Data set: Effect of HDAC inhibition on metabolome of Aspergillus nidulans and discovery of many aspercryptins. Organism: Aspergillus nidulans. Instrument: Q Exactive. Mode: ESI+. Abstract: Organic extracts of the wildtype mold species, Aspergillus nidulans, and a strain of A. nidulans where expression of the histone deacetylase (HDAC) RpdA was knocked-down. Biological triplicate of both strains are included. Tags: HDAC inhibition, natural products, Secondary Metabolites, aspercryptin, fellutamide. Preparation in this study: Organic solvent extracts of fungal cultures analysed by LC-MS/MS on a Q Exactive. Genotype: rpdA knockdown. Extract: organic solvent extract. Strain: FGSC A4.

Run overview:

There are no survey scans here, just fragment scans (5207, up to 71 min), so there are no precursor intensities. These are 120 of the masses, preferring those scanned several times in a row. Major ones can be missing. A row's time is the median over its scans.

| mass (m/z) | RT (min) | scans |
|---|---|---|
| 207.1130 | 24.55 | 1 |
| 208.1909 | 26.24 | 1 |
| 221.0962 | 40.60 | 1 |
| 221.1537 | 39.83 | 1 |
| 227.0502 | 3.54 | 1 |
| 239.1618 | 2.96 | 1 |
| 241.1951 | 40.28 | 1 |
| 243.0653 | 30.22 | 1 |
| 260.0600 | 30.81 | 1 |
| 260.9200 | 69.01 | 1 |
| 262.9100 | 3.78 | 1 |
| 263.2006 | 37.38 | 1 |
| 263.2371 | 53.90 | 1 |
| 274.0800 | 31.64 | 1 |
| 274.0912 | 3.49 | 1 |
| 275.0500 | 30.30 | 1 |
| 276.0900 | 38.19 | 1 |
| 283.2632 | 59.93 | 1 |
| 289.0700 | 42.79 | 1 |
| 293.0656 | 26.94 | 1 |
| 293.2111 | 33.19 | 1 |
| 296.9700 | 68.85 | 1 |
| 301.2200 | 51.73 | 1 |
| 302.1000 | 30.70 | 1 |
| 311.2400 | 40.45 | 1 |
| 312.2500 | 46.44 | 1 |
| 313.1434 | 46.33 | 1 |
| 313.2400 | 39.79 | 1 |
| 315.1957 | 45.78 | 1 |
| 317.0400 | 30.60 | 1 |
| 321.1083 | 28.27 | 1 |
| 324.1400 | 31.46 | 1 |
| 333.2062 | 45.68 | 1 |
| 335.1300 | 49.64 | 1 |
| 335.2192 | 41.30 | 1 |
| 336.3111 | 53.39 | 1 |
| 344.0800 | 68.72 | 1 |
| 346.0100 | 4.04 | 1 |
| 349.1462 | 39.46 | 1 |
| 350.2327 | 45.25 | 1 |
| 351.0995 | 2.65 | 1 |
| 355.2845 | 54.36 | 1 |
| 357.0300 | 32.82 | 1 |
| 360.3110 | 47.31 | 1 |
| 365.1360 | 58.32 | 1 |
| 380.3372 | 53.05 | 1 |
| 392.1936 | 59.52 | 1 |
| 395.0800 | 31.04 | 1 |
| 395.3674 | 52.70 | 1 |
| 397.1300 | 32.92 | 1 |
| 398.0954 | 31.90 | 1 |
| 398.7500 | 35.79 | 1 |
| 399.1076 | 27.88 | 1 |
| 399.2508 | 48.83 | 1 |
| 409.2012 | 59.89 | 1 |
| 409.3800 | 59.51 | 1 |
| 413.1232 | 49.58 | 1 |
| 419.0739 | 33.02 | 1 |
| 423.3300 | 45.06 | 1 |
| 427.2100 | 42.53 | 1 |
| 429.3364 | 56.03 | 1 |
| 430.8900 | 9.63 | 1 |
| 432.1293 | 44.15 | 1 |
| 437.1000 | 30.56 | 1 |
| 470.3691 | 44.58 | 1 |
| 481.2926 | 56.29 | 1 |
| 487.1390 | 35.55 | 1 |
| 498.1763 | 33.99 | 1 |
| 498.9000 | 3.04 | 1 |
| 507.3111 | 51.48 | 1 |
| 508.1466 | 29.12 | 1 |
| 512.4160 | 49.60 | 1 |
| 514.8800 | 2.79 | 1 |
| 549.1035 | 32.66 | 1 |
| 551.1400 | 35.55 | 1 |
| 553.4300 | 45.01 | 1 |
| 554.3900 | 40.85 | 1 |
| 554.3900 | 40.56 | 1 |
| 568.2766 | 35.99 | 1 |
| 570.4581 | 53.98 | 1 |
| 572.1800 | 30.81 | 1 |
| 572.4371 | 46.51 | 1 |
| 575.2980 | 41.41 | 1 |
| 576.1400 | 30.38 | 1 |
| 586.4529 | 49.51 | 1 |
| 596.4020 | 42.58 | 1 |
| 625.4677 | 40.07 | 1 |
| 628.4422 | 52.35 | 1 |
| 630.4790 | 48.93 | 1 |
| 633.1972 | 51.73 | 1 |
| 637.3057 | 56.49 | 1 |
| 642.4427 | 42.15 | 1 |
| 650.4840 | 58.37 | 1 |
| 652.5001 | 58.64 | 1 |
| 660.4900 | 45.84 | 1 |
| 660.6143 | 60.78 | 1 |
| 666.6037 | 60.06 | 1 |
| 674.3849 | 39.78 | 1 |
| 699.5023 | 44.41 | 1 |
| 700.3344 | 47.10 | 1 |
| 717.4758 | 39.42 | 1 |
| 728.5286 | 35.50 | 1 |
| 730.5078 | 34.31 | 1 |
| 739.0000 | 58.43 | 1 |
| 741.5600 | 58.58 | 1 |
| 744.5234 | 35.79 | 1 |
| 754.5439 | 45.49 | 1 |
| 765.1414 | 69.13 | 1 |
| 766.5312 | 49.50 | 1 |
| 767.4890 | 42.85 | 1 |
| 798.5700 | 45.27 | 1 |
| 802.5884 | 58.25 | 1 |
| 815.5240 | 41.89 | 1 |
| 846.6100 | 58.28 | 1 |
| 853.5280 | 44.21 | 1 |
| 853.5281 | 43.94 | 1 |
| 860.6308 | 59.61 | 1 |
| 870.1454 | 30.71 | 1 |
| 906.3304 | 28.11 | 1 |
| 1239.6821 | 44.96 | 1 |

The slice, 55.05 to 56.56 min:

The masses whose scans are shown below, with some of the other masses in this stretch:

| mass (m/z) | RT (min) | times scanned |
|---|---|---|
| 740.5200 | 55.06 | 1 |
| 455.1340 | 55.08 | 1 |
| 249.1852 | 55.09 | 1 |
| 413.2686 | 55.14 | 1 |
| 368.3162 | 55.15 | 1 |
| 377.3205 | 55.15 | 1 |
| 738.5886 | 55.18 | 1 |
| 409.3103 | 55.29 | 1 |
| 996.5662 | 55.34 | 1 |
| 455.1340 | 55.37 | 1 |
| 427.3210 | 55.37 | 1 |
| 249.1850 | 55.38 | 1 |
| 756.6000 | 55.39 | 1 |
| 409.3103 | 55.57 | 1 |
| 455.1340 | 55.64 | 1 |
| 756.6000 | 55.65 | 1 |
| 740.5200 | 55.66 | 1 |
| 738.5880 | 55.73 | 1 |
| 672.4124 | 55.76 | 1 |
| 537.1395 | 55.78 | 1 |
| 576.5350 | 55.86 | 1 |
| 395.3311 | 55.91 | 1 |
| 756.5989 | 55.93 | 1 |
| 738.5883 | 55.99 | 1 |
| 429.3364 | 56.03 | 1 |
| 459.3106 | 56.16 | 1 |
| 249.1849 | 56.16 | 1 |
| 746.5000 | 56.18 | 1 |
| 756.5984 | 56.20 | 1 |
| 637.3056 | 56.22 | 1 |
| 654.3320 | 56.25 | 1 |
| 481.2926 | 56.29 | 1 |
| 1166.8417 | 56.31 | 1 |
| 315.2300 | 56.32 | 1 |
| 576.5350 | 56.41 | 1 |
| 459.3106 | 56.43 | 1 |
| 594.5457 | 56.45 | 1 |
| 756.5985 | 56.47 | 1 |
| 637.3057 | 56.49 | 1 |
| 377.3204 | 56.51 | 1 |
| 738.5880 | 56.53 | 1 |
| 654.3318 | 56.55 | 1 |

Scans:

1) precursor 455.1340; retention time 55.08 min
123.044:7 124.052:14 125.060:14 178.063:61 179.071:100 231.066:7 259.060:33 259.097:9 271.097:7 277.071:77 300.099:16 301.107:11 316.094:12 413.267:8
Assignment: Ion C24H23O9+, likely [M+H]+ of C24H22O9; structure open.
Peak assignments: 123.044: C7H7O2+; 124.052: C7H8O2+•; 125.060: C7H9O2+; 178.063: C10H10O3+•; 179.071: C10H11O3+; 231.066: C13H11O4+; 259.060: C14H11O5+; 259.097: C15H15O4+; 271.097: C16H15O4+; 277.071: C14H13O6+; 300.099: C17H16O5+•; 301.107: C17H17O5+; 316.094: C17H16O6+•

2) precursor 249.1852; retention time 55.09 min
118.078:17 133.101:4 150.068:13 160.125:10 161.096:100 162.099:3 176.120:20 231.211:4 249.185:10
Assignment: Ion formula C16H25O2+; adduct and structure open.
Peak assignments: 118.078: C9H10+•; 150.068: C9H10O2+•; 160.125: C12H16+•; 161.096: C11H13O+ (loss of C5H12O); 176.120: C12H16O+•; 249.185: precursor

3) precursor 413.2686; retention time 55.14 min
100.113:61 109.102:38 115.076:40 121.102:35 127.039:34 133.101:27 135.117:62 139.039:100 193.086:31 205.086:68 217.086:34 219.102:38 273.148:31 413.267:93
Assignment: By mass alone: 135.117 C10H15+, 133.101 C10H13+, 121.102 C9H13+, 115.076 C6H11O2+, 109.102 C8H13+, 100.113 C6H14N+.

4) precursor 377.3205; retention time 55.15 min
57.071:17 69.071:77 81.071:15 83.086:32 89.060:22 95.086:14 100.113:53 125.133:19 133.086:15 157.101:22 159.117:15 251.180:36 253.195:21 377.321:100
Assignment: Ion formula C28H41+; adduct and structure open.
Structure candidates for C28H44O2 [M+H-2H2O]+, most likely first: CC(C)C(C)C=CC(C)C1CC=C2C3=C(CCC21C)C1(C)CCC(O)CC1(O)CC3 (in silico) 0.09; 5,6-Epoxyergosterol, CC(C)C(C)C=CC(C)C1CCC2C3=CC4OC45CC(O)CCC5(C)C3CCC21C 0.07; CC(C)C(C)C=CC(C)C1CCC2C3=CC(O)C4CC(O)CCC4(C)C3=CCC21C (in silico) 0.03; not listed 0.81
Peak assignments: 57.071: C4H9+; 69.071: C5H9+; 81.071: C6H9+; 83.086: C6H11+; 95.086: C7H11+; 125.133: C9H17+; 157.101: C12H13+; 159.117: C12H15+; 251.180: C19H23+; 253.195: C19H25+; 377.321: precursor

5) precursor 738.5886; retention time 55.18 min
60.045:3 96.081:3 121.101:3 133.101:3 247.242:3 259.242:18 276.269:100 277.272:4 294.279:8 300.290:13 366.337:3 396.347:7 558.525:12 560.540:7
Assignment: Ion C43H80NO8+, likely [M+H]+ of C43H79NO8; structure open. Likely class: Sphingolipids.
Peak assignments: 259.242: C19H31+; 276.269: C19H34N+; 294.279: C19H36NO+; 300.290: C18H38NO2+; 396.347: C24H46NO3+; 558.525: C37H68NO2+; 560.540: C37H70NO2+

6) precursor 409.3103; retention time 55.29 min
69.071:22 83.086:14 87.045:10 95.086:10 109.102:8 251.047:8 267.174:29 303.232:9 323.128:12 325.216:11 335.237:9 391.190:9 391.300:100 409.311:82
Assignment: Ion formula C28H41O2+; adduct and structure open.
Peak assignments: 69.071: C5H9+; 83.086: C6H11+; 87.045: C4H7O2+; 95.086: C7H11+; 109.102: C8H13+; 267.174: C19H23O+; 303.232: C20H31O2+; 325.216: C22H29O2+ (loss of C6H12); 335.237: C24H31O+ (loss of C4H10O); 391.300: C28H39O+ (loss of H2O); 409.311: precursor

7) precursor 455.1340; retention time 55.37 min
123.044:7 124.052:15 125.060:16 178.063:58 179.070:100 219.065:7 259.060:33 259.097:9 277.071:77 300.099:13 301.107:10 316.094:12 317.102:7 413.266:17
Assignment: Ion C24H23O9+, likely [M+H]+ of C24H22O9; structure open.
Peak assignments: 123.044: C7H7O2+; 124.052: C7H8O2+•; 125.060: C7H9O2+; 178.063: C10H10O3+•; 179.070: C10H11O3+; 219.065: C12H11O4+; 259.060: C14H11O5+; 259.097: C15H15O4+; 277.071: C14H13O6+; 300.099: C17H16O5+•; 301.107: C17H17O5+; 316.094: C17H16O6+•; 317.102: C17H17O6+

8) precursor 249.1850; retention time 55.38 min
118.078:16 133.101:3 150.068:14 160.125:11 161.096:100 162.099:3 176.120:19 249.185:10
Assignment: Ion formula C16H25O2+; adduct and structure open.
Peak assignments: 118.078: C9H10+•; 150.068: C9H10O2+•; 160.125: C12H16+•; 161.096: C11H13O+ (loss of C5H12O); 176.120: C12H16O+•; 249.185: precursor

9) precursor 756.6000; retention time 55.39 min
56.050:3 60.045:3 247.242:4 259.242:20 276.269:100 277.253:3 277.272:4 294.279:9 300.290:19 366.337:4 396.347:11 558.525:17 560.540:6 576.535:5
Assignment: Ion C43H82NO9+, likely [M+H]+ of C43H81NO9; structure open. Likely class: Sphingolipids.
Peak assignments: 247.242: C18H31+; 259.242: C19H31+; 276.269: C19H34N+; 294.279: C19H36NO+; 300.290: C18H38NO2+; 396.347: C24H46NO3+; 558.525: C37H68NO2+; 560.540: C37H70NO2+; 576.535: C37H70NO3+

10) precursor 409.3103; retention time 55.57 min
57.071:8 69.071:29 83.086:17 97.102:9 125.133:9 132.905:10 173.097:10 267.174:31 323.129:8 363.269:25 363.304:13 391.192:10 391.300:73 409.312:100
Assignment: Ion formula C28H41O2+; adduct and structure open.
Peak assignments: 57.071: C4H9+; 69.071: C5H9+; 83.086: C6H11+; 97.102: C7H13+; 125.133: C9H17+; 173.097: C12H13O+; 267.174: C19H23O+; 363.269: C26H35O+ (loss of C2H6O); 363.304: C27H39+ (loss of CH2O2); 391.300: C28H39O+ (loss of H2O); 409.312: precursor

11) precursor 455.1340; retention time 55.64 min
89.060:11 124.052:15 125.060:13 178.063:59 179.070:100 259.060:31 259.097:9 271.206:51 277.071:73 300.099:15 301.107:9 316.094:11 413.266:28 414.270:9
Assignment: Ion formula C24H23O9+; adduct and structure open.
Peak assignments: 89.060: C4H9O2+; 124.052: C7H8O2+•; 125.060: C7H9O2+; 178.063: C10H10O3+•; 179.070: C10H11O3+; 259.060: C14H11O5+; 259.097: C15H15O4+; 277.071: C14H13O6+; 300.099: C17H16O5+•; 301.107: C17H17O5+; 316.094: C17H16O6+•

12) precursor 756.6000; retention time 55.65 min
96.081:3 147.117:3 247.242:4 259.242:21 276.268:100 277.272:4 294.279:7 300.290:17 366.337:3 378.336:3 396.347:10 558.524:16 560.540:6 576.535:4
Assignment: Ion C43H82NO9+, likely [M+H]+ of C43H81NO9; structure open. Likely class: Sphingolipids.
Peak assignments: 259.242: C19H31+; 276.268: C19H34N+; 294.279: C19H36NO+; 300.290: C18H38NO2+; 396.347: C24H46NO3+; 558.524: C37H68NO2+; 560.540: C37H70NO2+; 576.535: C37H70NO3+

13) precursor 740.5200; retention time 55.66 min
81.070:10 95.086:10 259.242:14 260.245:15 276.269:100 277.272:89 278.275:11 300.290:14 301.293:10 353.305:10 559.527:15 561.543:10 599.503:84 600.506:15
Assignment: phosphatidylethanolamine; PE 36:4; C41H74NO8P; [M+H]+.
Peak assignments: 81.070: C6H9+; 95.086: C7H11+; 259.242: C19H31+; 276.269: C19H34N+; 300.290: C18H38NO2+; 353.305: C22H41O3+; 599.503: C39H67O4+

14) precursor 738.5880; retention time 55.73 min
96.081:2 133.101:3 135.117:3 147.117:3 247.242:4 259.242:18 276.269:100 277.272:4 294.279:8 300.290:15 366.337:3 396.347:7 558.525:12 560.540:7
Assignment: Ion C43H80NO8+, likely [M+H]+ of C43H79NO8; structure open. Likely class: Sphingolipids.
Peak assignments: 259.242: C19H31+; 276.269: C19H34N+; 294.279: C19H36NO+; 300.290: C18H38NO2+; 396.347: C24H46NO3+; 558.525: C37H68NO2+; 560.540: C37H70NO2+

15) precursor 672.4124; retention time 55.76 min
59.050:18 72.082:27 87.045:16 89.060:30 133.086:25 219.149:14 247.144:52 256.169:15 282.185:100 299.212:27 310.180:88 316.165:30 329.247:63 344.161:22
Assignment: By mass alone: 89.060 C4H9O2+, 87.045 C4H7O2+, 72.082 C4H10N+, 59.050 C3H7O+.

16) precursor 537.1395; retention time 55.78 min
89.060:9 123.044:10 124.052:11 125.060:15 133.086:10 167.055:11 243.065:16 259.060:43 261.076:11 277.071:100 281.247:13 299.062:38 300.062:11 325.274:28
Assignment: Ion C28H25O11+, likely [M+H]+ of C28H24O11; structure open. Likely class: Benzene and substituted derivatives.
Peak assignments: 89.060: C4H9O2+; 123.044: C7H7O2+; 124.052: C7H8O2+•; 125.060: C7H9O2+; 133.086: C6H13O3+; 167.055: C5H11O6+; 243.065: C14H11O4+; 259.060: C14H11O5+; 261.076: C14H13O5+; 277.071: C14H13O6+; 299.062: C9H15O11+

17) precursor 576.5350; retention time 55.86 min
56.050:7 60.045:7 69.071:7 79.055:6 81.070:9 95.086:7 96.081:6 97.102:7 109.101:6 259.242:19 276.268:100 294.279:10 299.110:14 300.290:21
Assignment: Ion C37H70NO3+, likely [M+H]+ of C37H69NO3; structure open.
Peak assignments: 56.050: C3H6N+; 60.045: C2H6NO+; 69.071: C5H9+; 79.055: C6H7+; 81.070: C6H9+; 95.086: C7H11+; 96.081: C6H10N+; 97.102: C7H13+; 109.101: C8H13+; 259.242: C19H31+; 276.268: C19H34N+; 294.279: C19H36NO+; 300.290: C18H38NO2+

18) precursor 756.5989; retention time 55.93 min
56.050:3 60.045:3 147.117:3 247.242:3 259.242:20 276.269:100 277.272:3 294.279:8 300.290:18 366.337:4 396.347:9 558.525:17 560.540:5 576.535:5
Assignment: Ion C43H82NO9+, likely [M+H]+ of C43H81NO9; structure open.
Peak assignments: 259.242: C19H31+; 276.269: C19H34N+; 294.279: C19H36NO+; 300.290: C18H38NO2+; 366.337: C23H44NO2+; 396.347: C24H46NO3+; 558.525: C37H68NO2+; 560.540: C37H70NO2+; 576.535: C37H70NO3+

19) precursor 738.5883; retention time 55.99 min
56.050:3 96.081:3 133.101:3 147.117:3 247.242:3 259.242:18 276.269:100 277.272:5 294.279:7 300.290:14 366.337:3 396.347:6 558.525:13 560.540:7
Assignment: Ion C43H80NO8+, likely [M+H]+ of C43H79NO8; structure open. Likely class: Sphingolipids.
Peak assignments: 259.242: C19H31+; 276.269: C19H34N+; 294.279: C19H36NO+; 300.290: C18H38NO2+; 396.347: C24H46NO3+; 558.525: C37H68NO2+; 560.540: C37H70NO2+

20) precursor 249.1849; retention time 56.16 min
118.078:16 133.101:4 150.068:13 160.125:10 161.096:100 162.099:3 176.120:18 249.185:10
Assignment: Ion formula C16H25O2+; adduct and structure open.
Peak assignments: 118.078: C9H10+•; 150.068: C9H10O2+•; 161.096: C11H13O+ (loss of C5H12O); 176.120: C12H16O+•; 249.185: precursor

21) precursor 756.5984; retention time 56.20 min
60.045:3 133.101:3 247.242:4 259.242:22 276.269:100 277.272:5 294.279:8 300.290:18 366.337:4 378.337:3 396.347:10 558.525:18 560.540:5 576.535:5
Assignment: Ion C43H82NO9+, likely [M+H]+ of C43H81NO9; structure open. Likely class: Sphingolipids.
Peak assignments: 247.242: C18H31+; 259.242: C19H31+; 276.269: C19H34N+; 294.279: C19H36NO+; 300.290: C18H38NO2+; 366.337: C23H44NO2+; 396.347: C24H46NO3+; 558.525: C37H68NO2+; 560.540: C37H70NO2+; 576.535: C37H70NO3+

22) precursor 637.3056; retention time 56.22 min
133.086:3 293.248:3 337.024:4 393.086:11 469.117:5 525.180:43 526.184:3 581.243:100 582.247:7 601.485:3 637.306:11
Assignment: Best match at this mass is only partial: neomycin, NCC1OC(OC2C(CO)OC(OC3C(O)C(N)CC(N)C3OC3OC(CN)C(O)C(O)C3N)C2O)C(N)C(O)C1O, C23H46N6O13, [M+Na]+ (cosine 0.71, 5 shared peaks). Precursor loses C4H8 to 581.243.

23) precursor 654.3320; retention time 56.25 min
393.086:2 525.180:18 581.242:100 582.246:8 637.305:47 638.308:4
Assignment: Best ion formula, uncertain: C33H54NO8P2+. The call may need more than this one scan.
Structure candidates for C33H50O8P2 [M+NH4]+, most likely first: CC(C)(C)c1ccc(OP2(=O)OCC3(CO2)COP(=O)(Oc2ccc(C(C)(C)C)cc2C(C)(C)C)OC3)c(C(C)(C)C)c1 0.30; not listed 0.70
Peak assignments: 525.180: C25H35O8P2+; 581.242: C29H43O8P2+ (loss of C4H11N); 637.305: C33H51O8P2+ (loss of NH3)

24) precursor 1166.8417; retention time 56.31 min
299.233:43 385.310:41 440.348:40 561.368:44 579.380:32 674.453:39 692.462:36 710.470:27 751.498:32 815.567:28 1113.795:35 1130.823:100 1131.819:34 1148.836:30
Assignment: Precursor loses H2O to 1148.836, 2 H2O to 1130.823.

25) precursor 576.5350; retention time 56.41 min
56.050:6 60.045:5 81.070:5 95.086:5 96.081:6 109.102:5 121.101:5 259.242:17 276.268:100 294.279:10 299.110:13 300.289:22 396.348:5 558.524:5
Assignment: Ion C37H70NO3+, likely [M+H]+ of C37H69NO3; structure open.
Peak assignments: 56.050: C3H6N+; 60.045: C2H6NO+; 81.070: C6H9+; 95.086: C7H11+; 96.081: C6H10N+; 109.102: C8H13+; 121.101: C9H13+; 259.242: C19H31+; 276.268: C19H34N+; 294.279: C19H36NO+; 300.289: C18H38NO2+; 396.348: C24H46NO3+; 558.524: C37H68NO2+ (loss of H2O)

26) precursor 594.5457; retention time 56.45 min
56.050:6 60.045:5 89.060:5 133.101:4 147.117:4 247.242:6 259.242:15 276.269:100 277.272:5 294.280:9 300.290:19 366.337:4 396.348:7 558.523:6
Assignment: Likely the lipid Cer 37:2;O3 (C37H71NO4, [M+H]+).
Peak assignments: 56.050: C3H6N+; 60.045: C2H6NO+; 147.117: C11H15+; 247.242: C18H31+; 259.242: C19H31+; 276.269: C19H34N+; 294.280: C19H36NO+; 300.290: C18H38NO2+; 366.337: C23H44NO2+; 396.348: C24H46NO3+; 558.523: C37H68NO2+ (loss of 2 H2O)

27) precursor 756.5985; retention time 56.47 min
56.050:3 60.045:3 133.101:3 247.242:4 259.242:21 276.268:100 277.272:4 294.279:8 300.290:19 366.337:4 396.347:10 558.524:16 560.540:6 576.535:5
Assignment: Ion C43H82NO9+, likely [M+H]+ of C43H81NO9; structure open. Likely class: Sphingolipids.
Peak assignments: 247.242: C18H31+; 259.242: C19H31+; 276.268: C19H34N+; 294.279: C19H36NO+; 300.290: C18H38NO2+; 396.347: C24H46NO3+; 558.524: C37H68NO2+; 560.540: C37H70NO2+; 576.535: C37H70NO3+

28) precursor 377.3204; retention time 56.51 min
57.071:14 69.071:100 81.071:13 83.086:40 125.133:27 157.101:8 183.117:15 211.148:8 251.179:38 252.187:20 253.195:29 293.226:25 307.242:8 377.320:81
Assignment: Ion formula C28H41+; adduct and structure open. Likely class: Steroids and steroid derivatives.
Peak assignments: 57.071: C4H9+; 69.071: C5H9+; 81.071: C6H9+; 83.086: C6H11+; 125.133: C9H17+; 157.101: C12H13+; 183.117: C14H15+; 211.148: C16H19+; 251.179: C19H23+; 252.187: C19H24+•; 253.195: C19H25+; 293.226: C22H29+ (loss of C6H12); 307.242: C23H31+ (loss of C5H10); 377.320: precursor

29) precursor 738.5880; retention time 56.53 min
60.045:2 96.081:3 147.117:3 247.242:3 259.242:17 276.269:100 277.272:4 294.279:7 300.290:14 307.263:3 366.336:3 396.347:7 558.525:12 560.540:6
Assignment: Ion C43H80NO8+, likely [M+H]+ of C43H79NO8; structure open.
Peak assignments: 259.242: C19H31+; 276.269: C19H34N+; 294.279: C19H36NO+; 300.290: C18H38NO2+; 396.347: C24H46NO3+; 558.525: C37H68NO2+; 560.540: C37H70NO2+

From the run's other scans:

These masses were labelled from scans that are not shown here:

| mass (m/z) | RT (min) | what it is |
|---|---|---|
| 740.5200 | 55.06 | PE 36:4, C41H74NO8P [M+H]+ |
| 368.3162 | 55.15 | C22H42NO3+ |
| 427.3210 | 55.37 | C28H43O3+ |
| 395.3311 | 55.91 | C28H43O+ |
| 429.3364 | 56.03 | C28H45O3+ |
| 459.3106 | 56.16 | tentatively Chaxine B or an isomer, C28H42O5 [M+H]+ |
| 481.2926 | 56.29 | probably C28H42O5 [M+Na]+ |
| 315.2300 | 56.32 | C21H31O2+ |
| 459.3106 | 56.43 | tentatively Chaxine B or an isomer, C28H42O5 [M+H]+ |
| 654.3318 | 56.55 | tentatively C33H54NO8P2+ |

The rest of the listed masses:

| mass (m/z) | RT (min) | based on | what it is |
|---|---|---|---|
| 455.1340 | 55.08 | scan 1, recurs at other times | probably C24H22O9 [M+H]+ (perhaps background, or a peak's tail) |
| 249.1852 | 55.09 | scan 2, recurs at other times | C16H25O2+ (perhaps background, or a peak's tail) |
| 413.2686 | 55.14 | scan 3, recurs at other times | unknown (perhaps background, or a peak's tail) |
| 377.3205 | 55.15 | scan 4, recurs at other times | C28H41+ (perhaps background, or a peak's tail) |
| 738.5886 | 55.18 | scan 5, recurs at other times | probably C43H79NO8 [M+H]+ (perhaps background, or a peak's tail) |
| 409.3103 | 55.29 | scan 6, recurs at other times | C28H41O2+ (perhaps background, or a peak's tail) |
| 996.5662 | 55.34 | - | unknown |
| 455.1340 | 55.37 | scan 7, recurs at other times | probably C24H22O9 [M+H]+ (perhaps background, or a peak's tail) |
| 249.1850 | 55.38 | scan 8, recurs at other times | C16H25O2+ (perhaps background, or a peak's tail) |
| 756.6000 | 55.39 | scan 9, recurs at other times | probably C43H81NO9 [M+H]+ (perhaps background, or a peak's tail) |
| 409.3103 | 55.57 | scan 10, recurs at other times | C28H41O2+ (perhaps background, or a peak's tail) |
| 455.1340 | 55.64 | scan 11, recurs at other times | C24H23O9+ (perhaps background, or a peak's tail) |
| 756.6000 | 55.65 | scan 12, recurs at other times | probably C43H81NO9 [M+H]+ (perhaps background, or a peak's tail) |
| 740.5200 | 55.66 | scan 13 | PE 36:4, C41H74NO8P [M+H]+ |
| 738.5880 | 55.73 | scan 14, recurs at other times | probably C43H79NO8 [M+H]+ (perhaps background, or a peak's tail) |
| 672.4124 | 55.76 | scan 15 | unknown |
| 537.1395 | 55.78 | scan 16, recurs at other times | probably C28H24O11 [M+H]+ (perhaps background, or a peak's tail) |
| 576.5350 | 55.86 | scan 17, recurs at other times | probably C37H69NO3 [M+H]+ (perhaps background, or a peak's tail) |
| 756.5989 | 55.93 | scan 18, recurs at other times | probably C43H81NO9 [M+H]+ (perhaps background, or a peak's tail) |
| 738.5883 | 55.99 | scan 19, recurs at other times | probably C43H79NO8 [M+H]+ (perhaps background, or a peak's tail) |
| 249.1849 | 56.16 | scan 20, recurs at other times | C16H25O2+ (perhaps background, or a peak's tail) |
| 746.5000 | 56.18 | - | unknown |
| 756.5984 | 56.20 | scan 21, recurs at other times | probably C43H81NO9 [M+H]+ (perhaps background, or a peak's tail) |
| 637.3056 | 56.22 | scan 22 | unknown |
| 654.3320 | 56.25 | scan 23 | tentatively C33H54NO8P2+ |
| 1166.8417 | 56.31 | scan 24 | unknown |
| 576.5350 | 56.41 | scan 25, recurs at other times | probably C37H69NO3 [M+H]+ (perhaps background, or a peak's tail) |
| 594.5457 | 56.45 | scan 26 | likely Cer 37:2;O3, C37H71NO4 [M+H]+ |
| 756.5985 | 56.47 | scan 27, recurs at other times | probably C43H81NO9 [M+H]+ (perhaps background, or a peak's tail) |
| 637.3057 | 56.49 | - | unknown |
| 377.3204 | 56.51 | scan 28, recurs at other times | C28H41+ (perhaps background, or a peak's tail) |
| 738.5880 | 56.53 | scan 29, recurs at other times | probably C43H79NO8 [M+H]+ (perhaps background, or a peak's tail) |